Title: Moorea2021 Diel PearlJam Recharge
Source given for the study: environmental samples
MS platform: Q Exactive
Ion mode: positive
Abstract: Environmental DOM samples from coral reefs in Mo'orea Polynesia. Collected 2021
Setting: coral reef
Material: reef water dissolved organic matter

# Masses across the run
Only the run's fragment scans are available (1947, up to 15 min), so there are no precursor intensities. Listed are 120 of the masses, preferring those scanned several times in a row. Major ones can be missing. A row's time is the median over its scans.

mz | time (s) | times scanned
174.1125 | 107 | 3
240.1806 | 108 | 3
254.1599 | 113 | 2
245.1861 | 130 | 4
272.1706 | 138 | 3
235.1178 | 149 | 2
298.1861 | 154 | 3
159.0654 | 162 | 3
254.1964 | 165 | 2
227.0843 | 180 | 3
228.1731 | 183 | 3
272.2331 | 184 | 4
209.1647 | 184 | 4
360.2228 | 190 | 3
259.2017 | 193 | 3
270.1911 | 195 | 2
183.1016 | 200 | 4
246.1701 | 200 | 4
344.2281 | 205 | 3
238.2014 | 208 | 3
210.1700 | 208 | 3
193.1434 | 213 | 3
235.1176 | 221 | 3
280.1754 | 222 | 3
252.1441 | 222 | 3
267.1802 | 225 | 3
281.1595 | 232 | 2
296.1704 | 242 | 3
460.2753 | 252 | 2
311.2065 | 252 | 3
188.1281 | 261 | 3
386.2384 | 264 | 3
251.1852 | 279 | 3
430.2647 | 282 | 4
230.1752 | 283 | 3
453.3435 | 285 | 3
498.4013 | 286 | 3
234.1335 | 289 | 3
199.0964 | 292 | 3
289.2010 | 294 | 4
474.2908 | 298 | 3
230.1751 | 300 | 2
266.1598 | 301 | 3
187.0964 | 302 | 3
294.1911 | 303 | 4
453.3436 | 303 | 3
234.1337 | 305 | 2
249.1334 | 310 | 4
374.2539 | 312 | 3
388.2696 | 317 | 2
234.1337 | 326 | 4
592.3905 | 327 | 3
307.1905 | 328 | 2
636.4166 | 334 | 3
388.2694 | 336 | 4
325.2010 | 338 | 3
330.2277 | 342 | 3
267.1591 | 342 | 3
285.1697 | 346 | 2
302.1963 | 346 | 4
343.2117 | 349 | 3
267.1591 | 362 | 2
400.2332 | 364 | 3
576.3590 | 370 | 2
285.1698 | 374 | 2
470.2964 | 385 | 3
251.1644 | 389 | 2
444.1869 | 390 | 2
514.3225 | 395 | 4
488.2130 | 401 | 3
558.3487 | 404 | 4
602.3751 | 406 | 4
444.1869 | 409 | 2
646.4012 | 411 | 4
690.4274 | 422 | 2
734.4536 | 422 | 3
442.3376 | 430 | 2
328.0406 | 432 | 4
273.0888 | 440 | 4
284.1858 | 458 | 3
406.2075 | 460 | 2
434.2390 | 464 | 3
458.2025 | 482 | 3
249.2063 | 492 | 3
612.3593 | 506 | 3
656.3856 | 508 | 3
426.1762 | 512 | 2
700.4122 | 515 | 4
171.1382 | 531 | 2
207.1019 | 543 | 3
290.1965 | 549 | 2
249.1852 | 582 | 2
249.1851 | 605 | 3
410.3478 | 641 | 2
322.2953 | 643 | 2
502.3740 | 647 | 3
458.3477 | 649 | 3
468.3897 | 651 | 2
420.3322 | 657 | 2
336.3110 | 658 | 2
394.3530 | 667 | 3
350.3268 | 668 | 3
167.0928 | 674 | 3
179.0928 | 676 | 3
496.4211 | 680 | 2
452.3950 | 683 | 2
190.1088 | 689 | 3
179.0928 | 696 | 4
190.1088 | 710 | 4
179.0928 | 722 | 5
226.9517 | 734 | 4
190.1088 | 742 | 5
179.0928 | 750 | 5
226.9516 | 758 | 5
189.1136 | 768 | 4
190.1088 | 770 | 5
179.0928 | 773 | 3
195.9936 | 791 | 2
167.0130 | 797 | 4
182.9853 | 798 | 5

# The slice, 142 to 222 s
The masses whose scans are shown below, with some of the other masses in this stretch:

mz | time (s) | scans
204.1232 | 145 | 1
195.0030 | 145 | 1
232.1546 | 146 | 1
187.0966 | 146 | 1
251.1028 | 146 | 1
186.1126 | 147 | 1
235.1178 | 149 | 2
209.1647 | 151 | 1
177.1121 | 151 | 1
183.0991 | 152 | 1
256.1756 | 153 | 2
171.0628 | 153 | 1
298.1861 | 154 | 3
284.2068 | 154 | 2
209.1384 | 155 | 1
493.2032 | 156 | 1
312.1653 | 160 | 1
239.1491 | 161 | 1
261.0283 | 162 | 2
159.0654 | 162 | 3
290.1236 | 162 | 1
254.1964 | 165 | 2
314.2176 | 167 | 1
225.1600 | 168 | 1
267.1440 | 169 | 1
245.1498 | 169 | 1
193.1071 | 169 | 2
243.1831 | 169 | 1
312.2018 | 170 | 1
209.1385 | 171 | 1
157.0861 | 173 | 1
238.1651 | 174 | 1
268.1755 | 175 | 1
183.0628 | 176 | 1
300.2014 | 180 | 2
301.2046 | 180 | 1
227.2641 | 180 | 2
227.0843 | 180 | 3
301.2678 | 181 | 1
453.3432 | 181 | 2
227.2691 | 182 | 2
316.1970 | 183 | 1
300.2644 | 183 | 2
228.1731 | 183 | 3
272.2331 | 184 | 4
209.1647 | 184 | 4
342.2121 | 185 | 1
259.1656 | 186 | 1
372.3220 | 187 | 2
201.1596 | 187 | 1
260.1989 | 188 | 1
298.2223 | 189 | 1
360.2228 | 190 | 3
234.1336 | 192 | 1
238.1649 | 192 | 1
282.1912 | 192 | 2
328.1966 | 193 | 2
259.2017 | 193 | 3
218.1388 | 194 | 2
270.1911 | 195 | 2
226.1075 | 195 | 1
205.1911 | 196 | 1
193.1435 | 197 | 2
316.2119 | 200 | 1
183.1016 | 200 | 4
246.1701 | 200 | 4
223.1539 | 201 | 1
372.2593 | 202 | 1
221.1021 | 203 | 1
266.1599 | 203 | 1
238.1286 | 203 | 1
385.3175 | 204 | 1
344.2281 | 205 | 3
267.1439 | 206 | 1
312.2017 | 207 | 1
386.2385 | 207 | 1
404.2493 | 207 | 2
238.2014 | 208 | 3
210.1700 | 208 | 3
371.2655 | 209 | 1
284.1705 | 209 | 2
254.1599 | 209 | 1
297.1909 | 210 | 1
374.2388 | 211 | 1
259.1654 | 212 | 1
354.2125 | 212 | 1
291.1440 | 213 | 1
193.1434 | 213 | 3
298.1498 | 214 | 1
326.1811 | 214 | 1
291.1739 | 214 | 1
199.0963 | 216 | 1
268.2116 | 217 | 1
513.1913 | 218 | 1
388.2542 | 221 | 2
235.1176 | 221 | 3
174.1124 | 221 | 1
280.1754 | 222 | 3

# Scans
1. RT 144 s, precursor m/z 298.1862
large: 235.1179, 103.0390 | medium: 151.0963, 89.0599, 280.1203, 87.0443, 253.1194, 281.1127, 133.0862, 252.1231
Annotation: Likely formula C12H24O7 ([M+NH4]+, ion C12H28NO7+). This scan alone may not settle the call.
Possible structures for C12H24O7 [M+NH4]+ (probability): CCOC(=O)COCCOCCOCCOCCO 0.21; none of these 0.79
Peak formulas, by exact mass: 235.1179 C10H19O6+; 151.0963 C6H15O4+; 133.0862 C6H13O3+; 103.0390 C4H7O3+; 89.0599 C4H9O2+; 87.0443 C4H7O2+

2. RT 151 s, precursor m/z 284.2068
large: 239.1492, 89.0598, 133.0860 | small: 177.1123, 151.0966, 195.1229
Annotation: [M+NH4]+ of C12H26O6; best candidate, uncertain: 3,6,9,12,15-Pentaoxaheptadecan-1-ol, CCOCCOCCOCCOCCOCCO. Class: Organooxygen compounds.
Possible structures for C12H26O6 [M+NH4]+ (probability): 3,6,9,12,15-Pentaoxaheptadecan-1-ol, CCOCCOCCOCCOCCOCCO 0.55; none of these 0.45
Peak formulas, by exact mass: 239.1492 C10H23O6+ (C2H7N lost); 151.0966 C6H15O4+; 133.0860 C6H13O3+; 89.0598 C4H9O2+

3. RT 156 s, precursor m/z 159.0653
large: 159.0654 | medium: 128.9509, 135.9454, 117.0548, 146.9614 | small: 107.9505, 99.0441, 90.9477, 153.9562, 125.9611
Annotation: Likely inorganic or metal-containing ion.

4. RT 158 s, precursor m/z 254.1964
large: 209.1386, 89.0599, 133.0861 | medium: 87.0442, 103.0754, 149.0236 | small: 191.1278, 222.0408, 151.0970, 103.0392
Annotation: Likely formula C11H24O5 ([M+NH4]+, ion C11H28NO5+). Class: Organooxygen compounds.
Peak formulas, by exact mass: 209.1386 C9H21O5+ (C2H7N lost); 191.1278 C9H19O4+; 151.0970 C6H15O4+; 133.0861 C6H13O3+; 103.0754 C5H11O2+; 103.0392 C4H7O3+; 89.0599 C4H9O2+; 87.0442 C4H7O2+

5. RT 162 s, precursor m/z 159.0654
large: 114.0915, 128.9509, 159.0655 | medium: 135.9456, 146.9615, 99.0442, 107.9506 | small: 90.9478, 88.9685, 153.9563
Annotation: The ion is C7H11O4+. This scan alone may not settle the call. Much of the strong signal is not assigned to this ion.

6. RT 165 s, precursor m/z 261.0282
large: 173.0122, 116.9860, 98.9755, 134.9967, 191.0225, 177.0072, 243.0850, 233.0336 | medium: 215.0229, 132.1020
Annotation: Likely calcium adduct ion: CaC8H13O7+.

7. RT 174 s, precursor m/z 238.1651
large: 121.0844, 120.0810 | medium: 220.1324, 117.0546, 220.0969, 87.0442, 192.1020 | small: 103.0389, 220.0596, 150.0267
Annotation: The ion is C10H24NO5+. This scan alone may not settle the call.

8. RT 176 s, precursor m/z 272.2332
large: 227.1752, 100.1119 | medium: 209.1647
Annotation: Best ion formula, uncertain: C14H30N3O2+. This scan alone may not settle the call.
Peak formulas, by exact mass: 227.1752 C12H23N2O2+ (C2H7N lost); 209.1647 C12H21N2O+; 100.1119 C6H14N+

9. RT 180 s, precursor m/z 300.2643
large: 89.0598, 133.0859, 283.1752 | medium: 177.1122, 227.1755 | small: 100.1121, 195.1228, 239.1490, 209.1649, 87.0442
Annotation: By mass alone: 100.1121 C6H14N+, 89.0598 C4H9O2+. Commonly read as 89.0598 (polyethylene glycol unit), though other structures fit. No formula scored well. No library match.

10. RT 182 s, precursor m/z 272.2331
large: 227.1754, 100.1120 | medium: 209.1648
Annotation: Best ion formula, uncertain: C14H30N3O2+. This scan alone may not settle the call.
Peak formulas, by exact mass: 227.1754 C12H23N2O2+ (C2H7N lost); 209.1648 C12H21N2O+; 100.1120 C6H14N+

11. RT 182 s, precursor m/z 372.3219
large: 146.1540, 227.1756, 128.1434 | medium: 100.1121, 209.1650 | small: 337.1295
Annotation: Candidate ion formulas, none certain: C20H42N3O3+ 0.73. The first would be C20H41N3O3 as [M+H]+. If C20H42N3O3+: assigned ions: 227.1756 C12H23N2O2+, 146.1540 C8H20NO+, 128.1434 C8H18N+, 100.1121 C6H14N+. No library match.

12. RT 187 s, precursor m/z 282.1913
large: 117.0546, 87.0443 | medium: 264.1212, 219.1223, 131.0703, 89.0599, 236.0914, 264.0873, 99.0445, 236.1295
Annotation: Best ion formula, uncertain: C12H28NO6+.
Peak formulas, by exact mass: 219.1223 C10H19O5+; 131.0703 C6H11O3+; 117.0546 C5H9O3+; 99.0445 C5H7O2+; 89.0599 C4H9O2+; 87.0443 C4H7O2+

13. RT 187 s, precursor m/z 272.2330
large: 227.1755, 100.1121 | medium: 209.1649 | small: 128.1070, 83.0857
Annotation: Best ion formula, uncertain: C14H30N3O2+. This scan alone may not settle the call.
Peak formulas, by exact mass: 227.1755 C12H23N2O2+ (C2H7N lost); 209.1649 C12H21N2O+; 100.1121 C6H14N+

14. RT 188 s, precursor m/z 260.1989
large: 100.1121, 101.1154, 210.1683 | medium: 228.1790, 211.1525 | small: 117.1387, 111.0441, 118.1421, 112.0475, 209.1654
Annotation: By mass alone: 100.1121 C6H14N+. No formula scored well. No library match.

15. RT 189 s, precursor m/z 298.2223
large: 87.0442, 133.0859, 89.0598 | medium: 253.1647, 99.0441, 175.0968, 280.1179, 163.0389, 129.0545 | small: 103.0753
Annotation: Likely formula C13H28O6 ([M+NH4]+, ion C13H32NO6+).
Peak formulas, by exact mass: 253.1647 C11H25O6+ (C2H7N lost); 133.0859 C6H13O3+; 129.0545 C6H9O3+; 103.0753 C5H11O2+; 99.0441 C5H7O2+; 89.0598 C4H9O2+; 87.0442 C4H7O2+

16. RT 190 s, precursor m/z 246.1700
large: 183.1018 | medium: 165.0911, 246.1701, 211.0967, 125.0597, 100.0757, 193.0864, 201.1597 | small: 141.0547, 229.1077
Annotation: Likely formula C12H20O4 ([M+NH4]+, ion C12H24NO4+).
Peak formulas, by exact mass: 246.1701 precursor; 183.1018 C10H15O3+; 165.0911 C10H13O2+; 125.0597 C7H9O2+

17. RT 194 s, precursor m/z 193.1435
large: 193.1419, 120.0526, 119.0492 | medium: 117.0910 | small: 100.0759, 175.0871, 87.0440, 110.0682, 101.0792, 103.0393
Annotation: By mass alone: 117.0910 C6H13O2+. No formula scored well. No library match.

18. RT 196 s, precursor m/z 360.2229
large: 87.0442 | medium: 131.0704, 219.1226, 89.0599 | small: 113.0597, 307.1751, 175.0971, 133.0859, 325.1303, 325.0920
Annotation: Best ion formula, uncertain: C14H34NO9+. Another ion of the same compound would help confirm this.
Peak formulas, by exact mass: 307.1751 C14H27O7+ (2 H2O + NH3 lost); 175.0971 C8H15O4+; 133.0859 C6H13O3+; 131.0704 C6H11O3+; 113.0597 C6H9O2+; 89.0599 C4H9O2+; 87.0442 C4H7O2+

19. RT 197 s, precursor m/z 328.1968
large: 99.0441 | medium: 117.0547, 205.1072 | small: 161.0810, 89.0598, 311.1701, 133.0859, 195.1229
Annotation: [M+NH4]+ of C13H26O8; best candidate, uncertain: O=C(O)CCOCCOCCOCCOCCOCCO.
Possible structures for C13H26O8 [M+NH4]+ (probability): O=C(O)CCOCCOCCOCCOCCOCCO 0.58; none of these 0.42
Peak formulas, by exact mass: 161.0810 C7H13O4+; 117.0547 C5H9O3+; 99.0441 C5H7O2+; 89.0598 C4H9O2+

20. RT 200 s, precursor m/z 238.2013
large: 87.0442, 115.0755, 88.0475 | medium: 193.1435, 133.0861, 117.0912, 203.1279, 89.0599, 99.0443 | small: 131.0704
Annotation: Likely formula C11H24O4 ([M+NH4]+, ion C11H28NO4+). This scan alone may not settle the call.
Peak formulas, by exact mass: 193.1435 C9H21O4+ (C2H7N lost); 117.0912 C6H13O2+; 115.0755 C6H11O2+; 99.0443 C5H7O2+; 89.0599 C4H9O2+; 87.0442 C4H7O2+

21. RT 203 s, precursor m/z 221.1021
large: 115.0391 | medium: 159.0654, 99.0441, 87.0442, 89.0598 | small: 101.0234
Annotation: [M+H]+ of C9H16O6; best candidate, uncertain: 4-O-[2-(2-hydroxyethoxy)ethyl] 1-O-methyl butanedioate, COC(=O)CCC(=O)OCCOCCO. Class: Fatty Acyls.
Possible structures for C9H16O6 [M+H]+ (probability): 4-O-[2-(2-hydroxyethoxy)ethyl] 1-O-methyl butanedioate, COC(=O)CCC(=O)OCCOCCO 0.70; methyl 3,3-bis(2-hydroxyethoxy)-2-methylprop-2-enoate, COC(=O)C(C)=C(OCCO)OCCO 0.07; none of these 0.23
Peak formulas, by exact mass: 159.0654 C7H11O4+ (C2H6O2 lost); 115.0391 C5H7O3+; 99.0441 C5H7O2+; 89.0598 C4H9O2+; 87.0442 C4H7O2+

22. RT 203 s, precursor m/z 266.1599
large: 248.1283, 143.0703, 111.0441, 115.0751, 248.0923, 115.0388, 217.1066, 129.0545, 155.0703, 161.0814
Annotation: Best ion formula, uncertain: C11H24NO6+.
Peak formulas, by exact mass: 217.1066 C10H17O5+; 161.0814 C7H13O4+; 155.0703 C8H11O3+; 143.0703 C7H11O3+; 129.0545 C6H9O3+; 115.0751 C6H11O2+; 115.0388 C5H7O3+; 111.0441 C6H7O2+

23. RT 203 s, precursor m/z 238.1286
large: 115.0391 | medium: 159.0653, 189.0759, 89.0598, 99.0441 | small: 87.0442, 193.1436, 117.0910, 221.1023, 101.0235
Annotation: Comes out with scan 21, and the two masses fit one molecule, C9H16O6, as [M+H]+ there and [M+NH4]+ here. That would make the ion C9H20NO6+.
Peak formulas, by exact mass: 189.0759 C8H13O5+; 159.0653 C7H11O4+; 117.0910 C6H13O2+; 115.0391 C5H7O3+; 99.0441 C5H7O2+; 89.0598 C4H9O2+; 87.0442 C4H7O2+

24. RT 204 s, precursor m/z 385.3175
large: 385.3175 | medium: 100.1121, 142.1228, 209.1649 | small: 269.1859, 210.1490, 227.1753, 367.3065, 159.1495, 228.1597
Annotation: Likely formula C20H40N4O3 ([M+H]+, ion C20H41N4O3+). Class: Carboxylic acids and derivatives.
Possible structures for C20H40N4O3 [M+H]+ (probability): CC(=O)NCCCCCCNC(=O)CCCCC(=O)NCCCCCCN (in silico) 0.19; none of these 0.81
Peak formulas, by exact mass: 385.3175 precursor; 367.3065 C20H39N4O2+ (H2O lost); 269.1859 C14H25N2O3+; 228.1597 C12H22NO3+; 227.1753 C12H23N2O2+; 210.1490 C12H20NO2+; 209.1649 C12H21N2O+; 159.1495 C8H19N2O+; 142.1228 C8H16NO+; 100.1121 C6H14N+

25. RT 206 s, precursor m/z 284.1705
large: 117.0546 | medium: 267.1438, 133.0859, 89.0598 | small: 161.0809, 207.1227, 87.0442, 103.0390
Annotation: [M+NH4]+ of C11H22O7; best candidate, uncertain: COC(=O)COCCOCCOCCOCCO. Class: Carboxylic acids and derivatives.
Possible structures for C11H22O7 [M+NH4]+ (probability): COC(=O)COCCOCCOCCOCCO 0.69; none of these 0.31
Peak formulas, by exact mass: 267.1438 C11H23O7+ (NH3 lost); 133.0859 C6H13O3+; 117.0546 C5H9O3+; 89.0598 C4H9O2+

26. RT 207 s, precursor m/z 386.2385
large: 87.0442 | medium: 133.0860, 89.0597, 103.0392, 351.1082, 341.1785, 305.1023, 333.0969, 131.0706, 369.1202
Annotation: Likely formula C16H32O9 ([M+NH4]+, ion C16H36NO9+). This scan alone may not settle the call.
Peak formulas, by exact mass: 133.0860 C6H13O3+; 131.0706 C6H11O3+; 103.0392 C4H7O3+; 89.0597 C4H9O2+; 87.0442 C4H7O2+

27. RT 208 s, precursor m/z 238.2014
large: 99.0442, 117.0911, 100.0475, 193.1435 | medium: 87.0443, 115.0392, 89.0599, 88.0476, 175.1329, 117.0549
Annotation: Likely formula C11H24O4 ([M+NH4]+, ion C11H28NO4+). This scan alone may not settle the call.
Peak formulas, by exact mass: 193.1435 C9H21O4+ (C2H7N lost); 175.1329 C9H19O3+; 117.0911 C6H13O2+; 117.0549 C5H9O3+; 99.0442 C5H7O2+; 89.0599 C4H9O2+; 87.0443 C4H7O2+

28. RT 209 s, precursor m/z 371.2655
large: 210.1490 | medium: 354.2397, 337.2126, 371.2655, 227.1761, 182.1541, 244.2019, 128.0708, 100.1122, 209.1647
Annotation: [M+H]+ of C18H34N4O4, probably N'-[6-[(6-amino-6-oxohexanoyl)amino]hexyl]hexanediamide, NC(=O)CCCCC(=O)NCCCCCCNC(=O)CCCCC(N)=O.
Possible structures for C18H34N4O4 [M+H]+ (probability): N'-[6-[(6-amino-6-oxohexanoyl)amino]hexyl]hexanediamide, NC(=O)CCCCC(=O)NCCCCCCNC(=O)CCCCC(N)=O 0.75; none of these 0.25
Peak formulas, by exact mass: 371.2655 precursor; 354.2397 C18H32N3O4+ (NH3 lost); 244.2019 C12H26N3O2+; 227.1761 C12H23N2O2+; 210.1490 C12H20NO2+; 209.1647 C12H21N2O+; 182.1541 C11H20NO+; 128.0708 C6H10NO2+; 100.1122 C6H14N+

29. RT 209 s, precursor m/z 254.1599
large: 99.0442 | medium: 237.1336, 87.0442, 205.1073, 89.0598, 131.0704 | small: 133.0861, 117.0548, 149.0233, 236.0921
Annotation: Likely formula C10H20O6 ([M+NH4]+, ion C10H24NO6+).
Possible structures for C10H20O6 [M+NH4]+ (probability): methyl 3-[2-[2-(2-hydroxyethoxy)ethoxy]ethoxy]propanoate, COC(=O)CCOCCOCCOCCO 0.21; COCCOC(=O)CCOCCOCCO (in silico) 0.03; none of these 0.76
Peak formulas, by exact mass: 237.1336 C10H21O6+ (NH3 lost); 205.1073 C9H17O5+; 133.0861 C6H13O3+; 131.0704 C6H11O3+; 117.0548 C5H9O3+; 99.0442 C5H7O2+; 89.0598 C4H9O2+; 87.0442 C4H7O2+

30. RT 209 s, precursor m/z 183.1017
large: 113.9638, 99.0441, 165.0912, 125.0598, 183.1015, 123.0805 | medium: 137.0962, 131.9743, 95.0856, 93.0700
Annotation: Likely formula C10H14O3 ([M+H]+, ion C10H15O3+).
Peak formulas, by exact mass: 183.1015 precursor; 165.0912 C10H13O2+ (H2O lost); 137.0962 C9H13O+ (CH2O2 lost); 125.0598 C7H9O2+ (C3H6O lost); 123.0805 C8H11O+ (C2H4O2 lost); 99.0441 C5H7O2+ (C5H8O lost); 95.0856 C7H11+ (C3H4O3 lost); 93.0700 C7H9+ (C3H6O3 lost)

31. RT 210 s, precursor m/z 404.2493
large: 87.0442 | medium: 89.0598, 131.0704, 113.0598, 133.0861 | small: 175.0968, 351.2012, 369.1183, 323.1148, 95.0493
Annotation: By mass alone: 133.0861 C6H13O3+, 131.0704 C6H11O3+, 113.0598 C6H9O2+, 89.0598 C4H9O2+, 87.0442 C4H7O2+. No formula scored well. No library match.

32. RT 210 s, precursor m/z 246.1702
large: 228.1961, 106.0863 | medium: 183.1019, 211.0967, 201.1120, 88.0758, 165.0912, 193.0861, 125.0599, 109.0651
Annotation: The ion is C12H24NO4+.
Peak formulas, by exact mass: 201.1120 C10H17O4+ (C2H7N lost); 183.1019 C10H15O3+; 165.0912 C10H13O2+; 125.0599 C7H9O2+; 109.0651 C7H9O+; 106.0863 C4H12NO2+; 88.0758 C4H10NO+

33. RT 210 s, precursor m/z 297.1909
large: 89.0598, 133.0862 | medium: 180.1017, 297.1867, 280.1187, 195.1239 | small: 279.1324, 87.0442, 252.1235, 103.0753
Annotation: Likely formula C13H28O7 ([M+H]+, ion C13H29O7+). Class: Organooxygen compounds.
Peak formulas, by exact mass: 133.0862 C6H13O3+; 103.0753 C5H11O2+; 89.0598 C4H9O2+; 87.0442 C4H7O2+

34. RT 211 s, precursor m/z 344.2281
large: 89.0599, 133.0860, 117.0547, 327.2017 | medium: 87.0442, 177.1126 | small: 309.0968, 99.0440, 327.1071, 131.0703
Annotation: [M+NH4]+ of C14H30O8; probably heptaethylene glycol, OCCOCCOCCOCCOCCOCCOCCO or a near isomer.
Possible structures for C14H30O8 [M+NH4]+ (probability): heptaethylene glycol, OCCOCCOCCOCCOCCOCCOCCO 0.14; none of these 0.86
Peak formulas, by exact mass: 327.2017 C14H31O8+ (NH3 lost); 177.1126 C8H17O4+; 133.0860 C6H13O3+; 131.0703 C6H11O3+; 117.0547 C5H9O3+; 99.0440 C5H7O2+; 89.0599 C4H9O2+; 87.0442 C4H7O2+

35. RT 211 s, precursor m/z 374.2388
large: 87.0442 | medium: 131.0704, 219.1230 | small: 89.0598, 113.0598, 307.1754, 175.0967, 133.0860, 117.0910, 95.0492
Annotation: Best ion formula, uncertain: C15H36NO9+.
Possible structures for C15H32O9 [M+NH4]+ (probability): COC(O)COCCOCCOCCOCCOCCOCCO 0.41; none of these 0.59
Peak formulas, by exact mass: 307.1754 C14H27O7+; 175.0967 C8H15O4+; 133.0860 C6H13O3+; 131.0704 C6H11O3+; 113.0598 C6H9O2+; 89.0598 C4H9O2+; 87.0442 C4H7O2+

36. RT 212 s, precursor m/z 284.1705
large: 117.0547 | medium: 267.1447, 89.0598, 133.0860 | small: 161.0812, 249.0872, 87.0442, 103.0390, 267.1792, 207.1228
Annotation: [M+NH4]+ of C11H22O7; best candidate, uncertain: COC(=O)COCCOCCOCCOCCO. Class: Carboxylic acids and derivatives.
Possible structures for C11H22O7 [M+NH4]+ (probability): COC(=O)COCCOCCOCCOCCO 0.69; none of these 0.31
Peak formulas, by exact mass: 267.1447 C11H23O7+ (NH3 lost); 133.0860 C6H13O3+; 117.0547 C5H9O3+; 89.0598 C4H9O2+

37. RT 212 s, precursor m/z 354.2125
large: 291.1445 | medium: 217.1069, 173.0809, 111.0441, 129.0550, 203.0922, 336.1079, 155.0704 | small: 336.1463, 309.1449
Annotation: Likely formula C15H28O8 ([M+NH4]+, ion C15H32NO8+).
Peak formulas, by exact mass: 291.1445 C13H23O7+; 173.0809 C8H13O4+; 155.0704 C8H11O3+; 129.0550 C6H9O3+; 111.0441 C6H7O2+

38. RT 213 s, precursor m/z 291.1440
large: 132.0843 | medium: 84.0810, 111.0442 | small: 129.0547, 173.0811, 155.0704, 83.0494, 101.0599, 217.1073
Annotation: By mass alone: 173.0811 C8H13O4+, 129.0547 C6H9O3+, 111.0442 C6H7O2+, 84.0810 C5H10N+. Commonly read as 84.0810 (lysine or pipecolate immonium), though other structures fit. No formula scored well. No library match.

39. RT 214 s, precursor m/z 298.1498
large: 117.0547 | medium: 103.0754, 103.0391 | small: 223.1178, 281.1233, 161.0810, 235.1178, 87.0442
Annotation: The ion is C11H24NO8+.
Peak formulas, by exact mass: 281.1233 C11H21O8+ (NH3 lost); 235.1178 C10H19O6+ (CH5NO2 lost); 223.1178 C9H19O6+ (C2H5NO2 lost); 161.0810 C7H13O4+; 117.0547 C5H9O3+; 103.0754 C5H11O2+; 103.0391 C4H7O3+

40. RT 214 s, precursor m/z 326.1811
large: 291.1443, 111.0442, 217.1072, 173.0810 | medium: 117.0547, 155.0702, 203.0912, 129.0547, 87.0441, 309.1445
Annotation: Likely formula C13H24O8 ([M+NH4]+, ion C13H28NO8+).
Peak formulas, by exact mass: 291.1443 C13H23O7+ (H2O + NH3 lost); 217.1072 C10H17O5+; 173.0810 C8H13O4+; 155.0702 C8H11O3+; 129.0547 C6H9O3+; 117.0547 C5H9O3+; 111.0442 C6H7O2+; 87.0441 C4H7O2+

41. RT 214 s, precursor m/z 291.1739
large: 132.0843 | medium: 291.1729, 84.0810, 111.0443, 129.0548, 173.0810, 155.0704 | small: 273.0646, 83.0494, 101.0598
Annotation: By mass alone: 129.0548 C6H9O3+, 101.0598 C5H9O2+, 84.0810 C5H10N+, 83.0494 C5H7O+. Commonly read as 84.0810 (lysine or pipecolate immonium), though other structures fit. Candidate ion formulas, none certain: C13H27N2O3S+ 0.46. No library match.

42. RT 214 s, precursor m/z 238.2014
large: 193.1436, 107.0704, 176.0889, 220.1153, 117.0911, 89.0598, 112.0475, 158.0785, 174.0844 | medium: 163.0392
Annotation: Likely formula C11H24O4 ([M+NH4]+, ion C11H28NO4+).

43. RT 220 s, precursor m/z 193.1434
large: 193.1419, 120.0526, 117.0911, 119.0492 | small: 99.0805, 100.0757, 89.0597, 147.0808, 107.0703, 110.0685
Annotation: By mass alone: 117.0911 C6H13O2+, 89.0597 C4H9O2+. No formula scored well. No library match.

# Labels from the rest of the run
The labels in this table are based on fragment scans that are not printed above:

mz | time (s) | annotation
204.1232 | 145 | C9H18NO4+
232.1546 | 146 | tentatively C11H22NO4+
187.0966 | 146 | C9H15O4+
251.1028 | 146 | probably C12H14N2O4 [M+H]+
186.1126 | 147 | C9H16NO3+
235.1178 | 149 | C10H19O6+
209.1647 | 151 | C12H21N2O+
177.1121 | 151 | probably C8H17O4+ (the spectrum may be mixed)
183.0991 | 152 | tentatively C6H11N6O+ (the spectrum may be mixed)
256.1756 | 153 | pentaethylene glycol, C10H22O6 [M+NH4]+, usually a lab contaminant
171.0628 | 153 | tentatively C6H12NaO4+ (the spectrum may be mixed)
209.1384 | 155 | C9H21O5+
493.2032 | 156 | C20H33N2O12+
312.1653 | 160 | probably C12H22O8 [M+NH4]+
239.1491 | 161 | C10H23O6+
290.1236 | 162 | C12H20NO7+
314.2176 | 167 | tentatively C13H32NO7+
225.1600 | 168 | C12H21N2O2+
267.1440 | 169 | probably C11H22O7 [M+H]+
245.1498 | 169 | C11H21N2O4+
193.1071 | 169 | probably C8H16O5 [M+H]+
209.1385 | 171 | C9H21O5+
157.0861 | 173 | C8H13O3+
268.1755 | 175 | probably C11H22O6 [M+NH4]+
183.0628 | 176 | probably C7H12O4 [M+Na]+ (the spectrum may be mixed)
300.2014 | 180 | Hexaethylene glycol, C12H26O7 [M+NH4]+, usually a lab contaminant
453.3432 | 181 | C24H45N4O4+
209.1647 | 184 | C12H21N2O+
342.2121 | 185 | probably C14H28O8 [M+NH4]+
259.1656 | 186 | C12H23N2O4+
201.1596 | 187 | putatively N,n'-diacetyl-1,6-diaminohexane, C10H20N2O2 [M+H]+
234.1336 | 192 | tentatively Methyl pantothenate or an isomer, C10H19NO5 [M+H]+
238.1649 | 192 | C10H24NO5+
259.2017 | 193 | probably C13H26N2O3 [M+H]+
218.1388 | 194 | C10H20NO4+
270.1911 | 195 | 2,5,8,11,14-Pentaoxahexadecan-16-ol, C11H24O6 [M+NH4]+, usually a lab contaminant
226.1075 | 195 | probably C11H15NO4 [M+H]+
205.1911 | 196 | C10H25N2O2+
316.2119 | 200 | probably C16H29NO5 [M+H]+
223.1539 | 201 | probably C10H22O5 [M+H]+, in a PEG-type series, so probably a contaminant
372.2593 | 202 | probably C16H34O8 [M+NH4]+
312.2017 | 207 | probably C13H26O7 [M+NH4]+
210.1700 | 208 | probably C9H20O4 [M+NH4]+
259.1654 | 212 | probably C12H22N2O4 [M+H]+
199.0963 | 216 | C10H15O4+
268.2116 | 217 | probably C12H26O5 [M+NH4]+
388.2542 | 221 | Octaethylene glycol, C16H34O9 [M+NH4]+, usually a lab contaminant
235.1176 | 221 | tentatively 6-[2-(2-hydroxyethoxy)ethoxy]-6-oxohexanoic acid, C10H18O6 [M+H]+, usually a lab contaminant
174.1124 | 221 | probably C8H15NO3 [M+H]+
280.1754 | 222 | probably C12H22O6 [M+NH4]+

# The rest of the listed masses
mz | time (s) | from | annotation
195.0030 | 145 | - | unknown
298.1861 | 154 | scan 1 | probably C12H24O7 [M+NH4]+
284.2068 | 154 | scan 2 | tentatively 3,6,9,12,15-Pentaoxaheptadecan-1-ol, C12H26O6 [M+NH4]+, usually a lab contaminant
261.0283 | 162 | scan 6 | probably a calcium adduct ion
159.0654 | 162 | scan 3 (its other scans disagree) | probably an inorganic or metal-containing ion
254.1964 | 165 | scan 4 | probably C11H24O5 [M+NH4]+
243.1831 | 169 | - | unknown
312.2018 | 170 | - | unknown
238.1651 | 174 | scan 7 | probably C10H24NO5+
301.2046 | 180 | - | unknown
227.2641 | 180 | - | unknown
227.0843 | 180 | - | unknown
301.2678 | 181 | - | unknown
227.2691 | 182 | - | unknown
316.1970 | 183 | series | likely a PEG-type polymer or detergent, one of a series with steps of C2H4O
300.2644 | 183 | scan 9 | unknown
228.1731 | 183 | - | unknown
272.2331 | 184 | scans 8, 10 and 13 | tentatively C14H30N3O2+
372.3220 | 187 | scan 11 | unknown
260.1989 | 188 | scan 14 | unknown
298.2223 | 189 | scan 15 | probably C13H28O6 [M+NH4]+
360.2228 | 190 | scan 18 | tentatively C14H34NO9+, in a PEG-type series, so probably a contaminant
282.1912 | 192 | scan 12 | tentatively C12H28NO6+
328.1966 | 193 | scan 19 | tentatively O=C(O)CCOCCOCCOCCOCCOCCO, C13H26O8 [M+NH4]+, usually a lab contaminant
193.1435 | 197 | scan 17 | unknown
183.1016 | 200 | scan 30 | probably C10H14O3 [M+H]+
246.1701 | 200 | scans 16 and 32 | probably C12H20O4 [M+NH4]+
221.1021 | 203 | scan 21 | tentatively 4-O-[2-(2-hydroxyethoxy)ethyl] 1-O-methyl butanedioate, C9H16O6 [M+H]+
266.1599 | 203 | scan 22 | tentatively C11H24NO6+
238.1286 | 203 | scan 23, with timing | probably [M+NH4]+ of the molecule that gives 221.1021 (C9H16O6)
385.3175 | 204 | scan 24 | probably C20H40N4O3 [M+H]+
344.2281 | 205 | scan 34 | likely heptaethylene glycol or an isomer, C14H30O8 [M+NH4]+, usually a lab contaminant
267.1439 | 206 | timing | probably [M+H]+ of the molecule that gives 284.1705 (tentatively COC(=O)COCCOCCOCCOCCO), usually a lab contaminant
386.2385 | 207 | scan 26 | probably C16H32O9 [M+NH4]+
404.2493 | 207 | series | likely a PEG-type polymer or detergent, one of a series with steps of C2H4O
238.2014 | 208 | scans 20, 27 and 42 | probably C11H24O4 [M+NH4]+
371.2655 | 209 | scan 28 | likely N'-[6-[(6-amino-6-oxohexanoyl)amino]hexyl]hexanediamide, C18H34N4O4 [M+H]+, usually a lab contaminant
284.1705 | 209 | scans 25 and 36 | tentatively COC(=O)COCCOCCOCCOCCO, C11H22O7 [M+NH4]+, usually a lab contaminant
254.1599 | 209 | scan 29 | probably C10H20O6 [M+NH4]+, in a PEG-type series, so probably a contaminant
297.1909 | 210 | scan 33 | probably C13H28O7 [M+H]+
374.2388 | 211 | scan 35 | tentatively C15H36NO9+
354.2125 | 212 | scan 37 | probably C15H28O8 [M+NH4]+
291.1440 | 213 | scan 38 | unknown
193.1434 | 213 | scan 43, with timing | probably [M+H]+ of the molecule that gives 210.1700 (C9H20O4)
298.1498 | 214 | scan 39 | C11H24NO8+
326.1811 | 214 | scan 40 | probably C13H24O8 [M+NH4]+
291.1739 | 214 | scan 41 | unknown
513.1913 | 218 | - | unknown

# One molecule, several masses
- At 203 s, 2 masses probably come from one molecule, tentatively 4-O-[2-(2-hydroxyethoxy)ethyl] 1-O-methyl butanedioate (C9H16O6): 221.1021 [M+H]+ and 238.1286 [M+NH4]+.
- At 208 s, 2 masses probably come from one molecule, C9H20O4: 210.1700 [M+NH4]+ and 193.1434 [M+H]+.
- At 209 s, 2 masses probably come from one molecule, tentatively COC(=O)COCCOCCOCCOCCO (C11H22O7), usually a lab contaminant: 284.1705 [M+NH4]+ and 267.1439 [M+H]+.